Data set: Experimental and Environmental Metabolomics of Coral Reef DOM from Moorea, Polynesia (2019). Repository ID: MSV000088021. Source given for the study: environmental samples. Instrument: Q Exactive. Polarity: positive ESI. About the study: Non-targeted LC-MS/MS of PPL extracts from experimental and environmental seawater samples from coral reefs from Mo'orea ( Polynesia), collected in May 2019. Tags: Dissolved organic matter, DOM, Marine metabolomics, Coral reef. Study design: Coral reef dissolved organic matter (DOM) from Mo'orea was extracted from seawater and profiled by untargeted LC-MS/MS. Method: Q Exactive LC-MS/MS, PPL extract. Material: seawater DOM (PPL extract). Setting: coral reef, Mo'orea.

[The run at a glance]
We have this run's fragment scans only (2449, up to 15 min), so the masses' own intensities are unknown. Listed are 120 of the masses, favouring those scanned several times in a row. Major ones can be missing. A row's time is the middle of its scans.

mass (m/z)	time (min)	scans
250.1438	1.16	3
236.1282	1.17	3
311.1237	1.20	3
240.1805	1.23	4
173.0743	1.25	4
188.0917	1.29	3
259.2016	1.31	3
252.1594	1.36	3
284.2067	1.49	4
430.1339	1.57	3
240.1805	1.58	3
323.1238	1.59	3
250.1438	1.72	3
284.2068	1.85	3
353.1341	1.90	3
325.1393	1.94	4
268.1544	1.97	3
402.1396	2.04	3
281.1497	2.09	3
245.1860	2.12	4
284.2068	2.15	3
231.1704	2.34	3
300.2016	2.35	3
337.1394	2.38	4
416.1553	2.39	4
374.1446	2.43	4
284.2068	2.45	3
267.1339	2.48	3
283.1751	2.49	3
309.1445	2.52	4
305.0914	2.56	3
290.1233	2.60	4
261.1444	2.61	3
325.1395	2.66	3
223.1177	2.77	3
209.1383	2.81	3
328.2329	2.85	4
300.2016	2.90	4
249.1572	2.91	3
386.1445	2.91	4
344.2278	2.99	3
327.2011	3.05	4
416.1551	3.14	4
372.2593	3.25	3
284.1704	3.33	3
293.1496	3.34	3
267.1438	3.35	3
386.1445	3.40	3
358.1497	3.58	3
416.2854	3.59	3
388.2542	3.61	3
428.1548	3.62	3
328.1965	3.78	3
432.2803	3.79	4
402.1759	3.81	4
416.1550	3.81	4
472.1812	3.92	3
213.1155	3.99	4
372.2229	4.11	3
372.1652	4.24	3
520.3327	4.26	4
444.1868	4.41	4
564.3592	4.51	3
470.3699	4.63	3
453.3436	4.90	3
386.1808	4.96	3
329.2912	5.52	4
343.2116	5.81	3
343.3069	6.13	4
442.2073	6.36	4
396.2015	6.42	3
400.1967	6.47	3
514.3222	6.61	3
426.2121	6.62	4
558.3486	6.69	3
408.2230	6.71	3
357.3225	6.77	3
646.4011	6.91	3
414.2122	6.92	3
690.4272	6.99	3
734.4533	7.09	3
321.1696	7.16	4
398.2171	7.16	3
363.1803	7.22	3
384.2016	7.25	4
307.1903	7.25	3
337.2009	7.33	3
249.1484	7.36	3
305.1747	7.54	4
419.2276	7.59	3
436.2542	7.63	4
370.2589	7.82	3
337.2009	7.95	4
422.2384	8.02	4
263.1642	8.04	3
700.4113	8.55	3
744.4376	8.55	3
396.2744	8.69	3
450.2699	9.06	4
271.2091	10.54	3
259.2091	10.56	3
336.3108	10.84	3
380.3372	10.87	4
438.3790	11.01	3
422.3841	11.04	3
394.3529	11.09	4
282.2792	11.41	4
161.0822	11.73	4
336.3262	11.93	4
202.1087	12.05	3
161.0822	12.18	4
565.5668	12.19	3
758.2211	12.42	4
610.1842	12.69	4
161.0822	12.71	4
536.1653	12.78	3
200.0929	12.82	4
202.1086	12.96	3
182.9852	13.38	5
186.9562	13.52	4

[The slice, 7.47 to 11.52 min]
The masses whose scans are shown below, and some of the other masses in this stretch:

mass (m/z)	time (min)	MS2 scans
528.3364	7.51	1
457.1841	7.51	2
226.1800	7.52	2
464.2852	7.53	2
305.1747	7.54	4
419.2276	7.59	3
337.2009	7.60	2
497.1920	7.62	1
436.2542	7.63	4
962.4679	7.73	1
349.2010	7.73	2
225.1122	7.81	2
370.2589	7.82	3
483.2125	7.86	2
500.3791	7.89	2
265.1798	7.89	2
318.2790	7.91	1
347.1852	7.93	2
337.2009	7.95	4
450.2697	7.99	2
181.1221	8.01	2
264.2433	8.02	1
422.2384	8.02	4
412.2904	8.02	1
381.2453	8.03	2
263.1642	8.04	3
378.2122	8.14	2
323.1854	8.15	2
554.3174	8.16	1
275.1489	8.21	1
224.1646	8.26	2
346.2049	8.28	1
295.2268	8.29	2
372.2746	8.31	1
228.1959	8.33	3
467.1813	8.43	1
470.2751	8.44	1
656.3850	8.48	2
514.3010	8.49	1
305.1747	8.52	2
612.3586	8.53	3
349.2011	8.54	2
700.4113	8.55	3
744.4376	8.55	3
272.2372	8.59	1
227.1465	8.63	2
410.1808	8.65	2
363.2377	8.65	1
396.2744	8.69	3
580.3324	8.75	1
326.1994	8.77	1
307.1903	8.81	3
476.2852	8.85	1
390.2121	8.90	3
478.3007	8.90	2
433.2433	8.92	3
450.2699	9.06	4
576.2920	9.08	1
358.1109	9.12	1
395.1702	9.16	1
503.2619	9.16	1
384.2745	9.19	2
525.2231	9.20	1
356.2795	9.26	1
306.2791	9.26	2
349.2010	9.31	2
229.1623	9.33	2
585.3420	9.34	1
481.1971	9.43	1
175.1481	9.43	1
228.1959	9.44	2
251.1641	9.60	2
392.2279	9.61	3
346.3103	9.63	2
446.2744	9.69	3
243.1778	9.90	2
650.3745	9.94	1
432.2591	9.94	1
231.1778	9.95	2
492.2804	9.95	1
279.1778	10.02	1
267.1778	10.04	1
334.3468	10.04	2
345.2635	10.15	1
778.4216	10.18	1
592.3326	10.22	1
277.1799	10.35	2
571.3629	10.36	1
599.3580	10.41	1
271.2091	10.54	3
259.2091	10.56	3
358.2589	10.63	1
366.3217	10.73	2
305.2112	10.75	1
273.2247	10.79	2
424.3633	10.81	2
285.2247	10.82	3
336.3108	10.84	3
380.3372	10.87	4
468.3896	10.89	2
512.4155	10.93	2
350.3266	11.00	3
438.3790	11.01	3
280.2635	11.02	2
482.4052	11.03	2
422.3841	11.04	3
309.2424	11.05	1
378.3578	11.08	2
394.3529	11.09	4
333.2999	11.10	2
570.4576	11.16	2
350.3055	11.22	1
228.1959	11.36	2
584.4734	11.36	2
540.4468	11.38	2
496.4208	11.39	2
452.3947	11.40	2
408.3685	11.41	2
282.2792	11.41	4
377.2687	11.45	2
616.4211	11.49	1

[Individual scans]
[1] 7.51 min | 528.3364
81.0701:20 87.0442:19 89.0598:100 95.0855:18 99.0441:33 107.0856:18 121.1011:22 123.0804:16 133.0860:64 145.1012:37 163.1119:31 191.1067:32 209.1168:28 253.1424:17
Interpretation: Best ion formula, uncertain: C24H50NO11+.
Peaks: 81.0701 C6H9+ | 87.0442 C4H7O2+ | 89.0598 C4H9O2+ | 95.0855 C7H11+ | 99.0441 C5H7O2+ | 107.0856 C8H11+ | 121.1011 C9H13+ | 123.0804 C8H11O+ | 133.0860 C6H13O3+ | 145.1012 C11H13+ | 163.1119 C11H15O+ | 191.1067 C12H15O2+ | 209.1168 C12H17O3+

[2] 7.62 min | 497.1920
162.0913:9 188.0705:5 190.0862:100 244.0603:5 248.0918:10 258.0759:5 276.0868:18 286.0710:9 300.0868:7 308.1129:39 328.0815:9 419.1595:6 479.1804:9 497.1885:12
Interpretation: C26H29N2O8+; most likely C26H28N2O8 as [M+H]+. No structure assigned.
Peaks: 162.0913 C10H12NO+ | 188.0705 C11H10NO2+ | 190.0862 C11H12NO2+ | 244.0603 C13H10NO4+ | 248.0918 C13H14NO4+ | 258.0759 C14H12NO4+ | 276.0868 C14H14NO5+ | 286.0710 C15H12NO5+ | 300.0868 C16H14NO5+ | 308.1129 C15H18NO6+ | 328.0815 C17H14NO6+ | 419.1595 C24H23N2O5+ (C2H6O3 lost) | 479.1804 C26H27N2O7+ (H2O lost) | 497.1885 precursor

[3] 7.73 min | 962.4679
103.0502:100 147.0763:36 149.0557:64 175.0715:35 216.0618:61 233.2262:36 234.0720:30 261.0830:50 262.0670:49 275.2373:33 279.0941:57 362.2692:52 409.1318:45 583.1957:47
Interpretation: Low-mass fragments fit 147.0763 C5H11N2O3+, 103.0502 C3H7N2O2+. No confident formula. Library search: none.

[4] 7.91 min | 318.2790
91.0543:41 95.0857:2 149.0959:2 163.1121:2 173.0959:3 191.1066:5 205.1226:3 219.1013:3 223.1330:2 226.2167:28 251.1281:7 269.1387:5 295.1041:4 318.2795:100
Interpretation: C21H36NO+; most likely C21H36NO as [M]+. No structure assigned. This scan alone may not settle the call.
Peaks: 91.0543 C7H7+ | 95.0857 C7H11+ | 149.0959 C10H13O+ | 163.1121 C11H15O+ | 173.0959 C12H13O+ | 226.2167 C14H28NO+ (C7H8 lost) | 318.2795 precursor
Ranked candidates for C21H36NO [M]+: 21% CC(=O)CCCCCCCCCC[N+](C)(C)Cc1ccccc1 (in silico) | 79% none of these

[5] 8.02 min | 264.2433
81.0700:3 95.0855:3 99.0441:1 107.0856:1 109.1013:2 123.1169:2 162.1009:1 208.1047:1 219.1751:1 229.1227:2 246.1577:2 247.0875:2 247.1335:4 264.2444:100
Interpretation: Low-mass fragments fit 123.1169 C9H15+, 109.1013 C8H13+, 107.0856 C8H11+, 95.0855 C7H11+, 81.0700 C6H9+. No confident formula. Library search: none.

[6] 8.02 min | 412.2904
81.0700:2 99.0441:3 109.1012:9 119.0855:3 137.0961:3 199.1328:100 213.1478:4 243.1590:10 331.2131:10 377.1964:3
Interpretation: C19H42NO8+; most likely C19H38O8 as [M+NH4]+. No structure assigned. This scan alone may not settle the call.
Peaks: 109.1012 C8H13+ | 199.1328 C11H19O3+

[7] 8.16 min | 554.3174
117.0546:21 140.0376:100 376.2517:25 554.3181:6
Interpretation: Low-mass fragments fit 117.0546 C5H9O3+. Formula candidates: C26H52NO7S2+, score 0.15. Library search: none.

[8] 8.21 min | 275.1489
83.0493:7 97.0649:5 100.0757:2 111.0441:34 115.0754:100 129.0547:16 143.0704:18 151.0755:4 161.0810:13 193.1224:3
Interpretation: C13H23O6+; most likely C13H22O6 as [M+H]+. No structure assigned.
Peaks: 83.0493 C5H7O+ | 97.0649 C6H9O+ | 111.0441 C6H7O2+ | 115.0754 C6H11O2+ | 129.0547 C6H9O3+ | 143.0704 C7H11O3+ | 151.0755 C9H11O2+ | 161.0810 C7H13O4+

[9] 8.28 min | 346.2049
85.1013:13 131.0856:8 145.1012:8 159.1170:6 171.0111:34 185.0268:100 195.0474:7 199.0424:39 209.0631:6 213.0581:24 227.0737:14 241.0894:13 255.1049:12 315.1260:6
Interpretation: Best ion formula, uncertain: C17H32NO4S+.
Peaks: 85.1013 C6H13+ | 131.0856 C10H11+ | 145.1012 C11H13+ | 159.1170 C12H15+ | 171.0111 C7H7O3S+ | 185.0268 C8H9O3S+

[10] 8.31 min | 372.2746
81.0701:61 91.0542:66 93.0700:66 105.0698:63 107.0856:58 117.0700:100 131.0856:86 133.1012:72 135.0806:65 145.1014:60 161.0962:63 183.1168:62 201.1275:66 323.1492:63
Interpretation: C20H38NO5+; most likely C20H34O5 as [M+NH4]+. No structure assigned.
Peaks: 81.0701 C6H9+ | 91.0542 C7H7+ | 93.0700 C7H9+ | 105.0698 C8H9+ | 107.0856 C8H11+ | 117.0700 C9H9+ | 131.0856 C10H11+ | 133.1012 C10H13+ | 135.0806 C9H11O+ | 145.1014 C11H13+ | 161.0962 C11H13O+ | 183.1168 C14H15+ | 201.1275 C14H17O+
Ranked candidates for C20H34O5 [M+NH4]+: 27% 13,14-dihydro-15-keto-PGF2alpha (LMFA03010027), CCCCCC(=O)CCC1C(O)CC(O)C1CC=CCCCC(=O)O | 73% none of these

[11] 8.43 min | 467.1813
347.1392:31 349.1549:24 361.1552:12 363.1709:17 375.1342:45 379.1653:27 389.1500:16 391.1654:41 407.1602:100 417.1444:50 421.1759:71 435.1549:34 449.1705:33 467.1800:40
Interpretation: C25H27N2O7+; most likely C25H26N2O7 as [M+H]+. No structure assigned.
Peaks: 347.1392 C21H19N2O3+ | 349.1549 C21H21N2O3+ | 361.1552 C22H21N2O3+ | 363.1709 C22H23N2O3+ | 375.1342 C22H19N2O4+ (C3H8O3 lost) | 379.1653 C22H23N2O4+ (C3H4O3 lost) | 389.1500 C23H21N2O4+ (C2H6O3 lost) | 391.1654 C23H23N2O4+ (C2H4O3 lost) | 407.1602 C23H23N2O5+ (C2H4O2 lost) | 417.1444 C24H21N2O5+ | 421.1759 C24H25N2O5+ (CH2O2 lost) | 435.1549 C24H23N2O6+ (CH4O lost) | 449.1705 C25H25N2O6+ (H2O lost) | 467.1800 precursor

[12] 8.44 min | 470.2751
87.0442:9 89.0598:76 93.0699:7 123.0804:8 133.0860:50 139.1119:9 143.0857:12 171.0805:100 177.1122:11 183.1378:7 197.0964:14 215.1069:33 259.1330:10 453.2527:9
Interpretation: C24H40NO8+; most likely C24H36O8 as [M+NH4]+. No structure assigned.
Peaks: 87.0442 C4H7O2+ | 89.0598 C4H9O2+ | 93.0699 C7H9+ | 123.0804 C8H11O+ | 133.0860 C6H13O3+ | 139.1119 C9H15O+ | 143.0857 C11H11+ | 171.0805 C12H11O+ | 177.1122 C8H17O4+ | 183.1378 C11H19O2+ | 197.0964 C14H13O+ | 215.1069 C14H15O2+

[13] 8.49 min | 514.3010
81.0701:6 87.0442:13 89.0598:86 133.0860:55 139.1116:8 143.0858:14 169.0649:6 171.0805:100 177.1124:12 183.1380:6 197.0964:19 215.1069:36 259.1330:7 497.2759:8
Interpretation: C26H44NO9+; most likely C26H40O9 as [M+NH4]+. No structure assigned. Likely class: Naphthalenes.
Peaks: 81.0701 C6H9+ | 87.0442 C4H7O2+ | 89.0598 C4H9O2+ | 133.0860 C6H13O3+ | 139.1116 C9H15O+ | 143.0858 C11H11+ | 169.0649 C12H9O+ | 171.0805 C12H11O+ | 177.1124 C8H17O4+ | 183.1380 C11H19O2+ | 197.0964 C14H13O+ | 215.1069 C14H15O2+ | 259.1330 C16H19O3+ | 497.2759 C26H41O9+ (NH3 lost)

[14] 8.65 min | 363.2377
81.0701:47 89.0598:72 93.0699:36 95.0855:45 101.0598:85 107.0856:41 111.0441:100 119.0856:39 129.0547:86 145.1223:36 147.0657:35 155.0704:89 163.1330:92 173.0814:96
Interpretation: Best ion formula, uncertain: C18H35O7+.
Peaks: 81.0701 C6H9+ | 89.0598 C4H9O2+ | 93.0699 C7H9+ | 95.0855 C7H11+ | 101.0598 C5H9O2+ | 107.0856 C8H11+ | 111.0441 C6H7O2+ | 119.0856 C9H11+ | 129.0547 C6H9O3+ | 145.1223 C8H17O2+ | 147.0657 C6H11O4+ | 155.0704 C8H11O3+ | 163.1330 C8H19O3+ | 173.0814 C8H13O4+
Ranked candidates for C18H34O7 [M+H]+: 7% 6-[2-(2,2-dibutoxyethoxy)ethoxy]-6-oxohexanoic acid, CCCCOC(COCCOC(=O)CCCCC(=O)O)OCCCC | 6% 2-[1-(1,1-dibutoxyethoxy)ethyl]hexanedioic acid, CCCCOC(C)(OCCCC)OC(C)C(CCCC(=O)O)C(=O)O | 6% 6-[1-(2,2-dibutoxyethoxy)ethoxy]-6-oxohexanoic acid, CCCCOC(COC(C)OC(=O)CCCCC(=O)O)OCCCC | 5% 6-[2-(1,2-dibutoxyethoxy)ethoxy]-6-oxohexanoic acid, CCCCOCC(OCCCC)OCCOC(=O)CCCCC(=O)O | 4% 6-(1,1-dibutoxy-2-ethoxyethoxy)-6-oxohexanoic acid, CCCCOC(COCC)(OCCCC)OC(=O)CCCCC(=O)O | 72% none of these

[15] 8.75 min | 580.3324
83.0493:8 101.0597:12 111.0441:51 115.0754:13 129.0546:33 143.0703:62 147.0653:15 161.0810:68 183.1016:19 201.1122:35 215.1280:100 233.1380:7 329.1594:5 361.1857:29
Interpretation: C27H50NO12+; most likely C27H46O12 as [M+NH4]+. No structure assigned.
Peaks: 83.0493 C5H7O+ | 101.0597 C5H9O2+ | 111.0441 C6H7O2+ | 115.0754 C6H11O2+ | 129.0546 C6H9O3+ | 143.0703 C7H11O3+ | 147.0653 C6H11O4+ | 161.0810 C7H13O4+ | 183.1016 C10H15O3+ | 201.1122 C10H17O4+ | 215.1280 C11H19O4+ | 233.1380 C11H21O5+ | 329.1594 C16H25O7+ | 361.1857 C17H29O8+

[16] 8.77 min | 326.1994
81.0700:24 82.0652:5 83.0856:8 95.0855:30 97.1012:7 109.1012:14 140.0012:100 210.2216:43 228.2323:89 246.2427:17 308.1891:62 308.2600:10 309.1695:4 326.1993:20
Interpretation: C14H32NO5S+; most likely C14H31NO5S as [M+H]+. No structure assigned.
Peaks: 81.0700 C6H9+ | 82.0652 C5H8N+ | 83.0856 C6H11+ | 95.0855 C7H11+ | 97.1012 C7H13+ | 109.1012 C8H13+ | 140.0012 C2H6NO4S+ | 228.2323 C14H30NO+ (H2O4S lost) | 246.2427 C14H32NO2+ (SO3 lost) | 308.1891 C14H30NO4S+ (H2O lost) | 326.1993 precursor
Ranked candidates for C14H31NO5S [M+H]+: 14% CCCCCCCCCCCC(O)C(N)COS(=O)(=O)O (in silico) | 86% none of these

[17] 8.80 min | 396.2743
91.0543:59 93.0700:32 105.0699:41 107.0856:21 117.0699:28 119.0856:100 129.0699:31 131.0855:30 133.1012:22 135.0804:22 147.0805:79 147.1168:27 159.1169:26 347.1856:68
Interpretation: C22H38NO5+; most likely C22H34O5 as [M+NH4]+. No structure assigned.
Peaks: 91.0543 C7H7+ | 93.0700 C7H9+ | 105.0699 C8H9+ | 107.0856 C8H11+ | 117.0699 C9H9+ | 119.0856 C9H11+ | 129.0699 C10H9+ | 131.0855 C10H11+ | 133.1012 C10H13+ | 135.0804 C9H11O+ | 147.0805 C10H11O+ | 147.1168 C11H15+ | 159.1169 C12H15+

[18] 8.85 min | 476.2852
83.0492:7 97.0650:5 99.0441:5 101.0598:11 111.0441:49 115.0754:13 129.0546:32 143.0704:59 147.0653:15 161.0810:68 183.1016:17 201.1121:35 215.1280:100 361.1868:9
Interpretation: C23H42NO9+; most likely C23H38O9 as [M+NH4]+. No structure assigned.
Peaks: 83.0492 C5H7O+ | 97.0650 C6H9O+ | 99.0441 C5H7O2+ | 101.0598 C5H9O2+ | 111.0441 C6H7O2+ | 115.0754 C6H11O2+ | 129.0546 C6H9O3+ | 143.0704 C7H11O3+ | 147.0653 C6H11O4+ | 161.0810 C7H13O4+ | 183.1016 C10H15O3+ | 201.1121 C10H17O4+ | 215.1280 C11H19O4+ | 361.1868 C17H29O8+

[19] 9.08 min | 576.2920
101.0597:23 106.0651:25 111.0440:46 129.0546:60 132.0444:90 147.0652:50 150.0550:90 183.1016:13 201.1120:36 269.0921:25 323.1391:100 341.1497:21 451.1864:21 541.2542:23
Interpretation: C29H42N3O9+; most likely C29H38N2O9 as [M+NH4]+. No structure assigned.
Peaks: 101.0597 C5H9O2+ | 106.0651 C7H8N+ | 111.0440 C6H7O2+ | 129.0546 C6H9O3+ | 132.0444 C8H6NO+ | 147.0652 C6H11O4+ | 150.0550 C8H8NO2+ | 183.1016 C10H15O3+ | 201.1120 C10H17O4+ | 269.0921 C15H13N2O3+ | 323.1391 C19H19N2O3+ | 341.1497 C19H21N2O4+ | 541.2542 C29H37N2O8+ (H2O + NH3 lost)

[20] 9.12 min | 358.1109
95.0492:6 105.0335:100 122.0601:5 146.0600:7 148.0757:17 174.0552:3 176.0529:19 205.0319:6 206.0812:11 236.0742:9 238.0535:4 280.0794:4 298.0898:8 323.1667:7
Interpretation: C19H20NO4S+; most likely C19H19NO4S as [M+H]+. No structure assigned.
Peaks: 95.0492 C6H7O+ | 105.0335 C7H5O+ | 122.0601 C7H8NO+ | 146.0600 C9H8NO+ | 148.0757 C9H10NO+ | 176.0529 C10H10NS+ | 205.0319 C11H9O2S+ | 206.0812 C11H12NO3+ | 236.0742 C12H14NO2S+ | 280.0794 C17H14NOS+ (C2H6O3 lost) | 298.0898 C17H16NO2S+ (C2H4O2 lost)
Ranked candidates for C19H19NO4S [M+H]+: 10% COC(=O)C(CSCC(=O)c1ccccc1)NC(=O)c1ccccc1 (in silico) | 90% none of these

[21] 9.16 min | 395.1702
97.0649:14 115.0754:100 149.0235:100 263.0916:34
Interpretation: C20H27O8+; most likely C20H26O8 as [M+H]+. No structure assigned.
Peaks: 97.0649 C6H9O+ | 115.0754 C6H11O2+ | 149.0235 C8H5O3+ | 263.0916 C14H15O5+
Ranked candidates for C20H26O8 [M+H]+: 11% 6-[2-(5-carboxypentoxycarbonyl)benzoyl]oxyhexanoic acid, O=C(O)CCCCCOC(=O)c1ccccc1C(=O)OCCCCCC(=O)O | 8% CC1(C)OCC(COC(=O)c2ccccc2C(=O)OCC2COC(C)(C)O2)O1 | 81% none of these

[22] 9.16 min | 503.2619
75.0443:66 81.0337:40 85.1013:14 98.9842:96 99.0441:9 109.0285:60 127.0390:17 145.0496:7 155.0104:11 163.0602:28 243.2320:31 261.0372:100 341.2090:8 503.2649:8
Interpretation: Low-mass fragments fit 163.0602 C6H11O5+, 145.0496 C6H9O4+, 127.0390 C6H7O3+, 109.0285 C6H5O2+, 99.0441 C5H7O2+, 85.1013 C6H13+, 81.0337 C5H5O+, 75.0443 C3H7O2+. Often a marker: 163.0602 (hexose oxonium); isomers are possible. Formula candidates: C26H40NaO8+, score 0.29. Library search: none.

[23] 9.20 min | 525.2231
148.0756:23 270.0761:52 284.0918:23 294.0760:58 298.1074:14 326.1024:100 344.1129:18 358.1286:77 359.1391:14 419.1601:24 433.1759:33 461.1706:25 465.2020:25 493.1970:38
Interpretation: C28H33N2O8+; most likely C28H32N2O8 as [M+H]+. No structure assigned.
Peaks: 148.0756 C9H10NO+ | 270.0761 C15H12NO4+ | 284.0918 C16H14NO4+ | 294.0760 C17H12NO4+ | 298.1074 C17H16NO4+ | 326.1024 C18H16NO5+ | 344.1129 C18H18NO6+ | 358.1286 C19H20NO6+ | 359.1391 C22H19N2O3+ | 419.1601 C24H23N2O5+ | 433.1759 C25H25N2O5+ (C3H8O3 lost) | 461.1706 C26H25N2O6+ | 465.2020 C26H29N2O6+ (C2H4O2 lost) | 493.1970 C27H29N2O7+ (CH4O lost)

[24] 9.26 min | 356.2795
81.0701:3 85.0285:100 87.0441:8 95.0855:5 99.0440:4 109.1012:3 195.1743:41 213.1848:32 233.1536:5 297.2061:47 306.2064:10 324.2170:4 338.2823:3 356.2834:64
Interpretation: acylcarnitine; CAR 13:1; C20H37NO4; [M+H]+. The chain is known only by its carbons and double bonds.
Peaks: 85.0285 C4H5O2+ | 87.0441 C4H7O2+ | 95.0855 C7H11+ | 99.0440 C5H7O2+ | 195.1743 C13H23O+ | 213.1848 C13H25O2+ | 297.2061 C17H29O4+ (C3H9N lost) | 356.2834 precursor

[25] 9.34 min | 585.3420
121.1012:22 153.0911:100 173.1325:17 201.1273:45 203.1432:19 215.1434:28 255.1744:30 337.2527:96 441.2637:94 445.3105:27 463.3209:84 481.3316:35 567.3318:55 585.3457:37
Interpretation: Ion formula C34H49O8+; adduct and structure open.
Peaks: 121.1012 C9H13+ | 153.0911 C9H13O2+ | 173.1325 C13H17+ | 201.1273 C14H17O+ | 203.1432 C14H19O+ | 215.1434 C15H19O+ | 255.1744 C18H23O+ | 337.2527 C24H33O+ | 441.2637 C27H37O5+ | 445.3105 C31H41O2+ | 463.3209 C31H43O3+ | 481.3316 C31H45O4+ | 567.3318 C34H47O7+ (H2O lost) | 585.3457 precursor

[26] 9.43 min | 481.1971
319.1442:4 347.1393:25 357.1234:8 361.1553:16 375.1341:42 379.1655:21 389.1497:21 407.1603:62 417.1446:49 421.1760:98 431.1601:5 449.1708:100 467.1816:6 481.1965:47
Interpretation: C26H29N2O7+; most likely C26H28N2O7 as [M+H]+. No structure assigned.
Peaks: 319.1442 C20H19N2O2+ | 347.1393 C21H19N2O3+ | 361.1553 C22H21N2O3+ | 375.1341 C22H19N2O4+ | 379.1655 C22H23N2O4+ | 389.1497 C23H21N2O4+ (C3H8O3 lost) | 407.1603 C23H23N2O5+ (C3H6O2 lost) | 417.1446 C24H21N2O5+ | 421.1760 C24H25N2O5+ (C2H4O2 lost) | 431.1601 C25H23N2O5+ | 449.1708 C25H25N2O6+ (CH4O lost) | 467.1816 C25H27N2O7+ (CH2 lost) | 481.1965 precursor

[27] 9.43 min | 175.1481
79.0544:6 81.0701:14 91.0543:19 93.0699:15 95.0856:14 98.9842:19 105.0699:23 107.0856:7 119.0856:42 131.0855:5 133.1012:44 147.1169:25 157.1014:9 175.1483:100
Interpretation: Ion formula C13H19+; adduct and structure open.
Peaks: 79.0544 C6H7+ (C7H12 lost) | 81.0701 C6H9+ (C7H10 lost) | 91.0543 C7H7+ (C6H12 lost) | 93.0699 C7H9+ (C6H10 lost) | 95.0856 C7H11+ (C6H8 lost) | 105.0699 C8H9+ (C5H10 lost) | 107.0856 C8H11+ (C5H8 lost) | 119.0856 C9H11+ (C4H8 lost) | 131.0855 C10H11+ (C3H8 lost) | 133.1012 C10H13+ (C3H6 lost) | 147.1169 C11H15+ (C2H4 lost) | 175.1483 precursor
Ranked candidates for C13H20O [M+H-H2O]+: 12% 2,5,5-trimethyl-1,3,6,7-tetrahydronaphthalen-2-ol, CC1(O)CC=C2C(=CCCC2(C)C)C1 | 3% CC1=CC2=CC(O)CC(C)(C)C2CC1 (in silico) | 85% none of these

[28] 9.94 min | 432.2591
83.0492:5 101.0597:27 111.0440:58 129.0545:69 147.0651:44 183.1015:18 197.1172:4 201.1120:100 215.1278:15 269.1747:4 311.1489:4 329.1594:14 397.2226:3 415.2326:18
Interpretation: C21H38NO8+; most likely C21H34O8 as [M+NH4]+. No structure assigned.
Peaks: 83.0492 C5H7O+ | 101.0597 C5H9O2+ | 111.0440 C6H7O2+ | 129.0545 C6H9O3+ | 147.0651 C6H11O4+ | 183.1015 C10H15O3+ | 197.1172 C11H17O3+ | 201.1120 C10H17O4+ | 215.1278 C11H19O4+ | 269.1747 C15H25O4+ | 329.1594 C16H25O7+ | 415.2326 C21H35O8+ (NH3 lost)

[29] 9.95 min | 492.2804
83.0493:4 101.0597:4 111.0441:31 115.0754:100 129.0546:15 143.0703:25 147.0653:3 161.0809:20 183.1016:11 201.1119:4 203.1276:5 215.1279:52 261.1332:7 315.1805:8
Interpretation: C23H42NO10+; most likely C23H38O10 as [M+NH4]+. No structure assigned.
Peaks: 83.0493 C5H7O+ | 111.0441 C6H7O2+ | 115.0754 C6H11O2+ | 129.0546 C6H9O3+ | 143.0703 C7H11O3+ | 161.0809 C7H13O4+ | 183.1016 C10H15O3+ | 203.1276 C10H19O4+ | 215.1279 C11H19O4+ | 261.1332 C12H21O6+ | 315.1805 C16H27O6+

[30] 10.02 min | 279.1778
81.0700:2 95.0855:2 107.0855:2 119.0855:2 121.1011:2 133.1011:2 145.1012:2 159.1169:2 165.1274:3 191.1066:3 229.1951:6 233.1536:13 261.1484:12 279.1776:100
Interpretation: Low-mass fragments fit 165.1274 C11H17O+, 159.1169 C12H15+, 145.1012 C11H13+, 133.1011 C10H13+, 121.1011 C9H13+, 119.0855 C9H11+, 107.0855 C8H11+, 95.0855 C7H11+, 81.0700 C6H9+. No confident formula. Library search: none.

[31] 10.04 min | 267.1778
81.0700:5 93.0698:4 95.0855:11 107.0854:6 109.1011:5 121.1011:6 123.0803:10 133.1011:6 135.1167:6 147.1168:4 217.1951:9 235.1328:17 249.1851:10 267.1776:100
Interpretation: Best ion formula, uncertain: C16H27OS+.
Peaks: 81.0700 C6H9+ | 93.0698 C7H9+ | 95.0855 C7H11+ | 107.0854 C8H11+ | 109.1011 C8H13+ | 121.1011 C9H13+ | 123.0803 C8H11O+ | 133.1011 C10H13+ | 135.1167 C10H15+ | 147.1168 C11H15+ | 217.1951 C16H25+ (H2OS lost) | 267.1776 precursor

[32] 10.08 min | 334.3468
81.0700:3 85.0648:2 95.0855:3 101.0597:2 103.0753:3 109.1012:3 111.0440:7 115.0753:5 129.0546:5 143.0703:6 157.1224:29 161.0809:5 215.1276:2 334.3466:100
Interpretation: Low-mass fragments fit 129.0546 C6H9O3+, 115.0753 C6H11O2+, 111.0440 C6H7O2+, 109.1012 C8H13+, 103.0753 C5H11O2+, 101.0597 C5H9O2+, 95.0855 C7H11+, 85.0648 C5H9O+, 81.0700 C6H9+. No confident formula. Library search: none.

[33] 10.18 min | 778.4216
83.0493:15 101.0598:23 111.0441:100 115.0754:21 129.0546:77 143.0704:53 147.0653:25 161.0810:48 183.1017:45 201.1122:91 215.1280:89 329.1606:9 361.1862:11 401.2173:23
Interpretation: C37H64NO16+; most likely C37H60O16 as [M+NH4]+. No structure assigned.
Peaks: 83.0493 C5H7O+ | 101.0598 C5H9O2+ | 111.0441 C6H7O2+ | 115.0754 C6H11O2+ | 129.0546 C6H9O3+ | 143.0704 C7H11O3+ | 147.0653 C6H11O4+ | 161.0810 C7H13O4+ | 183.1017 C10H15O3+ | 201.1122 C10H17O4+ | 215.1280 C11H19O4+ | 329.1606 C16H25O7+ | 361.1862 C17H29O8+ | 401.2173 C20H33O8+

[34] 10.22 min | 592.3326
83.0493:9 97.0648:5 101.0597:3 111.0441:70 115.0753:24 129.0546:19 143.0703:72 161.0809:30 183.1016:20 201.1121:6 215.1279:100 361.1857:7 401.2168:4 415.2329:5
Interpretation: C28H50NO12+; most likely C28H46O12 as [M+NH4]+. No structure assigned.
Peaks: 83.0493 C5H7O+ | 97.0648 C6H9O+ | 111.0441 C6H7O2+ | 115.0753 C6H11O2+ | 129.0546 C6H9O3+ | 143.0703 C7H11O3+ | 161.0809 C7H13O4+ | 183.1016 C10H15O3+ | 201.1121 C10H17O4+ | 215.1279 C11H19O4+ | 361.1857 C17H29O8+ | 415.2329 C21H35O8+

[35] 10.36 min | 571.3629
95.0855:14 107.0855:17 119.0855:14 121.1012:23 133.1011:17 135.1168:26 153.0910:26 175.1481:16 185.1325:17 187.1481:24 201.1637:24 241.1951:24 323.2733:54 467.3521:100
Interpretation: Ion formula C34H51O7+; adduct and structure open.
Peaks: 95.0855 C7H11+ | 107.0855 C8H11+ | 119.0855 C9H11+ | 121.1012 C9H13+ | 133.1011 C10H13+ | 135.1168 C10H15+ | 153.0910 C9H13O2+ | 175.1481 C13H19+ | 185.1325 C14H17+ | 187.1481 C14H19+ | 201.1637 C15H21+ | 241.1951 C18H25+ | 323.2733 C24H35+ | 467.3521 C31H47O3+

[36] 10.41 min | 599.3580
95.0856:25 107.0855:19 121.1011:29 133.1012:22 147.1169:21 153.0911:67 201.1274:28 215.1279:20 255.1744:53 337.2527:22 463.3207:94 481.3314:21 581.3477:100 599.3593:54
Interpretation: C35H51O8+; most likely C35H50O8 as [M+H]+. No structure assigned.
Peaks: 95.0856 C7H11+ | 107.0855 C8H11+ | 121.1011 C9H13+ | 133.1012 C10H13+ | 147.1169 C11H15+ | 153.0911 C9H13O2+ | 201.1274 C14H17O+ | 215.1279 C11H19O4+ | 255.1744 C18H23O+ | 337.2527 C24H33O+ | 463.3207 C31H43O3+ | 481.3314 C31H45O4+ | 581.3477 C35H49O7+ (H2O lost) | 599.3593 precursor

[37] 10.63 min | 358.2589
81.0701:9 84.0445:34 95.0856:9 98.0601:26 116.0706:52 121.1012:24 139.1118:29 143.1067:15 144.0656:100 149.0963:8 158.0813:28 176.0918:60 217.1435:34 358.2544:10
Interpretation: C19H36NO5+; most likely C19H35NO5 as [M+H]+. No structure assigned.
Peaks: 81.0701 C6H9+ | 84.0445 C4H6NO+ | 95.0856 C7H11+ | 98.0601 C5H8NO+ | 116.0706 C5H10NO2+ | 121.1012 C9H13+ | 139.1118 C9H15O+ | 143.1067 C8H15O2+ | 144.0656 C6H10NO3+ | 149.0963 C10H13O+ | 158.0813 C7H12NO3+ | 176.0918 C7H14NO4+ | 217.1435 C11H21O4+

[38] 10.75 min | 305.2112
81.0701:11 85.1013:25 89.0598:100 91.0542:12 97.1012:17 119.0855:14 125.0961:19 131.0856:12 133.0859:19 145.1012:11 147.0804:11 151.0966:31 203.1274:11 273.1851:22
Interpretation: C19H29O3+; most likely C19H28O3 as [M+H]+. No structure assigned.
Peaks: 81.0701 C6H9+ | 85.1013 C6H13+ | 91.0542 C7H7+ | 97.1012 C7H13+ | 119.0855 C9H11+ | 125.0961 C8H13O+ | 131.0856 C10H11+ | 145.1012 C11H13+ | 147.0804 C10H11O+ | 273.1851 C18H25O2+ (CH4O lost)

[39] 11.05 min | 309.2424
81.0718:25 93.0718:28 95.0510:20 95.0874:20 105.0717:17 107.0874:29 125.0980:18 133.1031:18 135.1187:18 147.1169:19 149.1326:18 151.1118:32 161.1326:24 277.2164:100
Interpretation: Ion formula C19H33O3+; adduct and structure open. This scan alone may not settle the call.

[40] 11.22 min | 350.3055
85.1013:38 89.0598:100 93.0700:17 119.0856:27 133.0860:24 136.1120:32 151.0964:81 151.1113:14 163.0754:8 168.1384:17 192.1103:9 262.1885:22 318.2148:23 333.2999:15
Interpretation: Best ion formula, uncertain: C22H40NO2+. Another ion of the same compound would help confirm this.
Peaks: 85.1013 C6H13+ | 93.0700 C7H9+ | 119.0856 C9H11+ | 136.1120 C9H14N+ | 151.1113 C10H15O+ | 163.0754 C10H11O2+ | 168.1384 C10H18NO+

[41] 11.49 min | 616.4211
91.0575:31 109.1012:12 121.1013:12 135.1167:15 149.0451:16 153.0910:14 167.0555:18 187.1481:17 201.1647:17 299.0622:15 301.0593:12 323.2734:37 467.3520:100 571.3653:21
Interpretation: C36H58NO7+; most likely C36H54O7 as [M+NH4]+. No structure assigned.
Peaks: 109.1012 C8H13+ | 121.1013 C9H13+ | 135.1167 C10H15+ | 149.0451 C5H9O5+ | 153.0910 C9H13O2+ | 167.0555 C5H11O6+ | 187.1481 C14H19+ | 201.1647 C15H21+ | 323.2734 C24H35+ | 467.3520 C31H47O3+

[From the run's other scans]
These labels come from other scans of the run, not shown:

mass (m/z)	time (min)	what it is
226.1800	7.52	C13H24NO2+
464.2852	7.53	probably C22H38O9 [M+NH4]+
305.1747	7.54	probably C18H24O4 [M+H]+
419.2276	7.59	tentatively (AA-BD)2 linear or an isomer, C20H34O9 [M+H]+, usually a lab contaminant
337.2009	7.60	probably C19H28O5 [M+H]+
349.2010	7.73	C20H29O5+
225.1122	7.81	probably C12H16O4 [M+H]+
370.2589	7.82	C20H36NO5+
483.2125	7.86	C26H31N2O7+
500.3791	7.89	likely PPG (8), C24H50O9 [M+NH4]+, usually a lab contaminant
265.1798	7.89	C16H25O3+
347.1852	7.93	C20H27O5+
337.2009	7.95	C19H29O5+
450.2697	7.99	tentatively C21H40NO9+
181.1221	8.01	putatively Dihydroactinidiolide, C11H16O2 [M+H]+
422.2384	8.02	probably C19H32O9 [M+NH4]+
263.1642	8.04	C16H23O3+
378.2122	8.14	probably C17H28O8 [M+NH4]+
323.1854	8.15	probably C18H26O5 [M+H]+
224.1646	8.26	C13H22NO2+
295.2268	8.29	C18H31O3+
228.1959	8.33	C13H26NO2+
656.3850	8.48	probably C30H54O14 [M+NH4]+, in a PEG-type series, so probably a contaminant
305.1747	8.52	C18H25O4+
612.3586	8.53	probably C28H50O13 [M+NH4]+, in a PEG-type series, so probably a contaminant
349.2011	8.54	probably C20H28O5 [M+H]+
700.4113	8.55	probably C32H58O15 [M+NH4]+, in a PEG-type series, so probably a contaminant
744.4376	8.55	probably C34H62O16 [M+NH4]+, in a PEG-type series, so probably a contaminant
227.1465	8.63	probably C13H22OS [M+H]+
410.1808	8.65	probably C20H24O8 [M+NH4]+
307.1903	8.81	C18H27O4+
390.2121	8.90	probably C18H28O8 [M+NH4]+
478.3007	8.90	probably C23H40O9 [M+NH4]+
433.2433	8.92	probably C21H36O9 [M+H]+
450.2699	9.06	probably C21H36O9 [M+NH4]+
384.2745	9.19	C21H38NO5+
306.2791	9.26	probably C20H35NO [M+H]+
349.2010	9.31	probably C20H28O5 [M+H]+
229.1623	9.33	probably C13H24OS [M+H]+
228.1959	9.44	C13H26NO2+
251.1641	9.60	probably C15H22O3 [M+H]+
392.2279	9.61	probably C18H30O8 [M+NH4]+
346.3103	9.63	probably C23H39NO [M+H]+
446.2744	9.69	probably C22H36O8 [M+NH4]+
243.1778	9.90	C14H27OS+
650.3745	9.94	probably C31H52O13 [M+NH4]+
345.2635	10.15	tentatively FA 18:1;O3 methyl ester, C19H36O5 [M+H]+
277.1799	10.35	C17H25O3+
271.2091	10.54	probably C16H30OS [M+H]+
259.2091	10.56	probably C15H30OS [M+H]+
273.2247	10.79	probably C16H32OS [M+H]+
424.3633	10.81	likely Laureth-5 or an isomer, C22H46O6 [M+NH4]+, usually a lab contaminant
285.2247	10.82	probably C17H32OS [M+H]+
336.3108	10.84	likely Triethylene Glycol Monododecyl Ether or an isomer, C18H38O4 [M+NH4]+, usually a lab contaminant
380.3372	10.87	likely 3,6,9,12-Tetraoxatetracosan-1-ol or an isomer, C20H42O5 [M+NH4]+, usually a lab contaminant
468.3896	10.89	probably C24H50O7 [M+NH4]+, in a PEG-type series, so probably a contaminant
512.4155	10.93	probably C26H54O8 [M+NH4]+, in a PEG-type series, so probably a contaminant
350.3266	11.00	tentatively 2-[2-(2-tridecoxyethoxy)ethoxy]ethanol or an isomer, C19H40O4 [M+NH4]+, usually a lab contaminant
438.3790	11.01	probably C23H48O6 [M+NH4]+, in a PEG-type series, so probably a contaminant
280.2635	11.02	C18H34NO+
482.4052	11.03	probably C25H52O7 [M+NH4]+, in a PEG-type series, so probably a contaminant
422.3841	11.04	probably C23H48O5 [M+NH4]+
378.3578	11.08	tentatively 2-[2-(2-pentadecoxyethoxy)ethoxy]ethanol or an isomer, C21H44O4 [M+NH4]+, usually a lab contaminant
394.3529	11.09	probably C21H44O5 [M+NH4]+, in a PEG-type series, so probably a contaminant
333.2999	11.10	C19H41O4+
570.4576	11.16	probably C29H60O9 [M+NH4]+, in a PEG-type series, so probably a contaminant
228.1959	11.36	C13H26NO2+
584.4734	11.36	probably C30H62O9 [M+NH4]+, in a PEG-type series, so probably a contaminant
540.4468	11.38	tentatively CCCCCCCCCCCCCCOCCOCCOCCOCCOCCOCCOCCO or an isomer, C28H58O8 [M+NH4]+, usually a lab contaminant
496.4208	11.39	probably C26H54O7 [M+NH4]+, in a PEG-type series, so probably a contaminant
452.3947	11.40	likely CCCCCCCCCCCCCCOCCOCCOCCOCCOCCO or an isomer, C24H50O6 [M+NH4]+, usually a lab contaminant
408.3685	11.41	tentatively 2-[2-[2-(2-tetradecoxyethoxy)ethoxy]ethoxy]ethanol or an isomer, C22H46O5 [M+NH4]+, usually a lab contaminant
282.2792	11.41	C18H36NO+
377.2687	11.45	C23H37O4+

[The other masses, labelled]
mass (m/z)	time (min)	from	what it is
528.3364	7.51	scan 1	tentatively C24H50NO11+
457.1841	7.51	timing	probably [M+K]+ of the molecule that gives 419.2276 (tentatively (AA-BD)2 linear or an isomer), usually a lab contaminant
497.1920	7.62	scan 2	probably C26H28N2O8 [M+H]+
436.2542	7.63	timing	probably [M+NH4]+ of the molecule that gives 419.2276 (tentatively (AA-BD)2 linear or an isomer), usually a lab contaminant
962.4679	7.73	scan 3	unassigned
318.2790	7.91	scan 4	probably C21H36NO [M]+
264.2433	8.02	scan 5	unassigned
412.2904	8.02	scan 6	probably C19H38O8 [M+NH4]+
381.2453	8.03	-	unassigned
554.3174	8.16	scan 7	unassigned
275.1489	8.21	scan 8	probably C13H22O6 [M+H]+
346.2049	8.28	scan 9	tentatively C17H32NO4S+
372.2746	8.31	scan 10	probably C20H34O5 [M+NH4]+
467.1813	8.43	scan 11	probably C25H26N2O7 [M+H]+
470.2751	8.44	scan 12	probably C24H36O8 [M+NH4]+
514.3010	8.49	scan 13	probably C26H40O9 [M+NH4]+
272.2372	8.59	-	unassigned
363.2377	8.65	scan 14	tentatively C18H35O7+
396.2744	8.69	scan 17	probably C22H34O5 [M+NH4]+
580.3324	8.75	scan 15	probably C27H46O12 [M+NH4]+
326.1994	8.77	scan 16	probably C14H31NO5S [M+H]+
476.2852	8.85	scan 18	probably C23H38O9 [M+NH4]+
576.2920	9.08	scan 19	probably C29H38N2O9 [M+NH4]+
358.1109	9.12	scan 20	probably C19H19NO4S [M+H]+
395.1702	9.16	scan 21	probably C20H26O8 [M+H]+
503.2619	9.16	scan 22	unassigned
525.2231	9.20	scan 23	probably C28H32N2O8 [M+H]+
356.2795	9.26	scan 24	CAR 13:1, C20H37NO4 [M+H]+
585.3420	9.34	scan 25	C34H49O8+
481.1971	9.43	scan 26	probably C26H28N2O7 [M+H]+
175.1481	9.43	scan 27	C13H19+
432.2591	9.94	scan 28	probably C21H34O8 [M+NH4]+
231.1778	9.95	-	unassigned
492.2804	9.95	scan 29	probably C23H38O10 [M+NH4]+
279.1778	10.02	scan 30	unassigned
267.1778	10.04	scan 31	tentatively C16H27OS+
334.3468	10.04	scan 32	unassigned
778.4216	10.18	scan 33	probably C37H60O16 [M+NH4]+
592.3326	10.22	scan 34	probably C28H46O12 [M+NH4]+
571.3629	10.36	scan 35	C34H51O7+
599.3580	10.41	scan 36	probably C35H50O8 [M+H]+
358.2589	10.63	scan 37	probably C19H35NO5 [M+H]+
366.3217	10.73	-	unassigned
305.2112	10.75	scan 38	probably C19H28O3 [M+H]+
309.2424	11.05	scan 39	probably C19H33O3+
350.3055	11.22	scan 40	tentatively C22H40NO2+
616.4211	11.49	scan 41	probably C36H54O7 [M+NH4]+

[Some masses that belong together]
- At 7.59 min, 3 masses probably come from one molecule, tentatively (AA-BD)2 linear or an isomer (C20H34O9), usually a lab contaminant: 419.2276 [M+H]+, 436.2542 [M+NH4]+ and 457.1841 [M+K]+.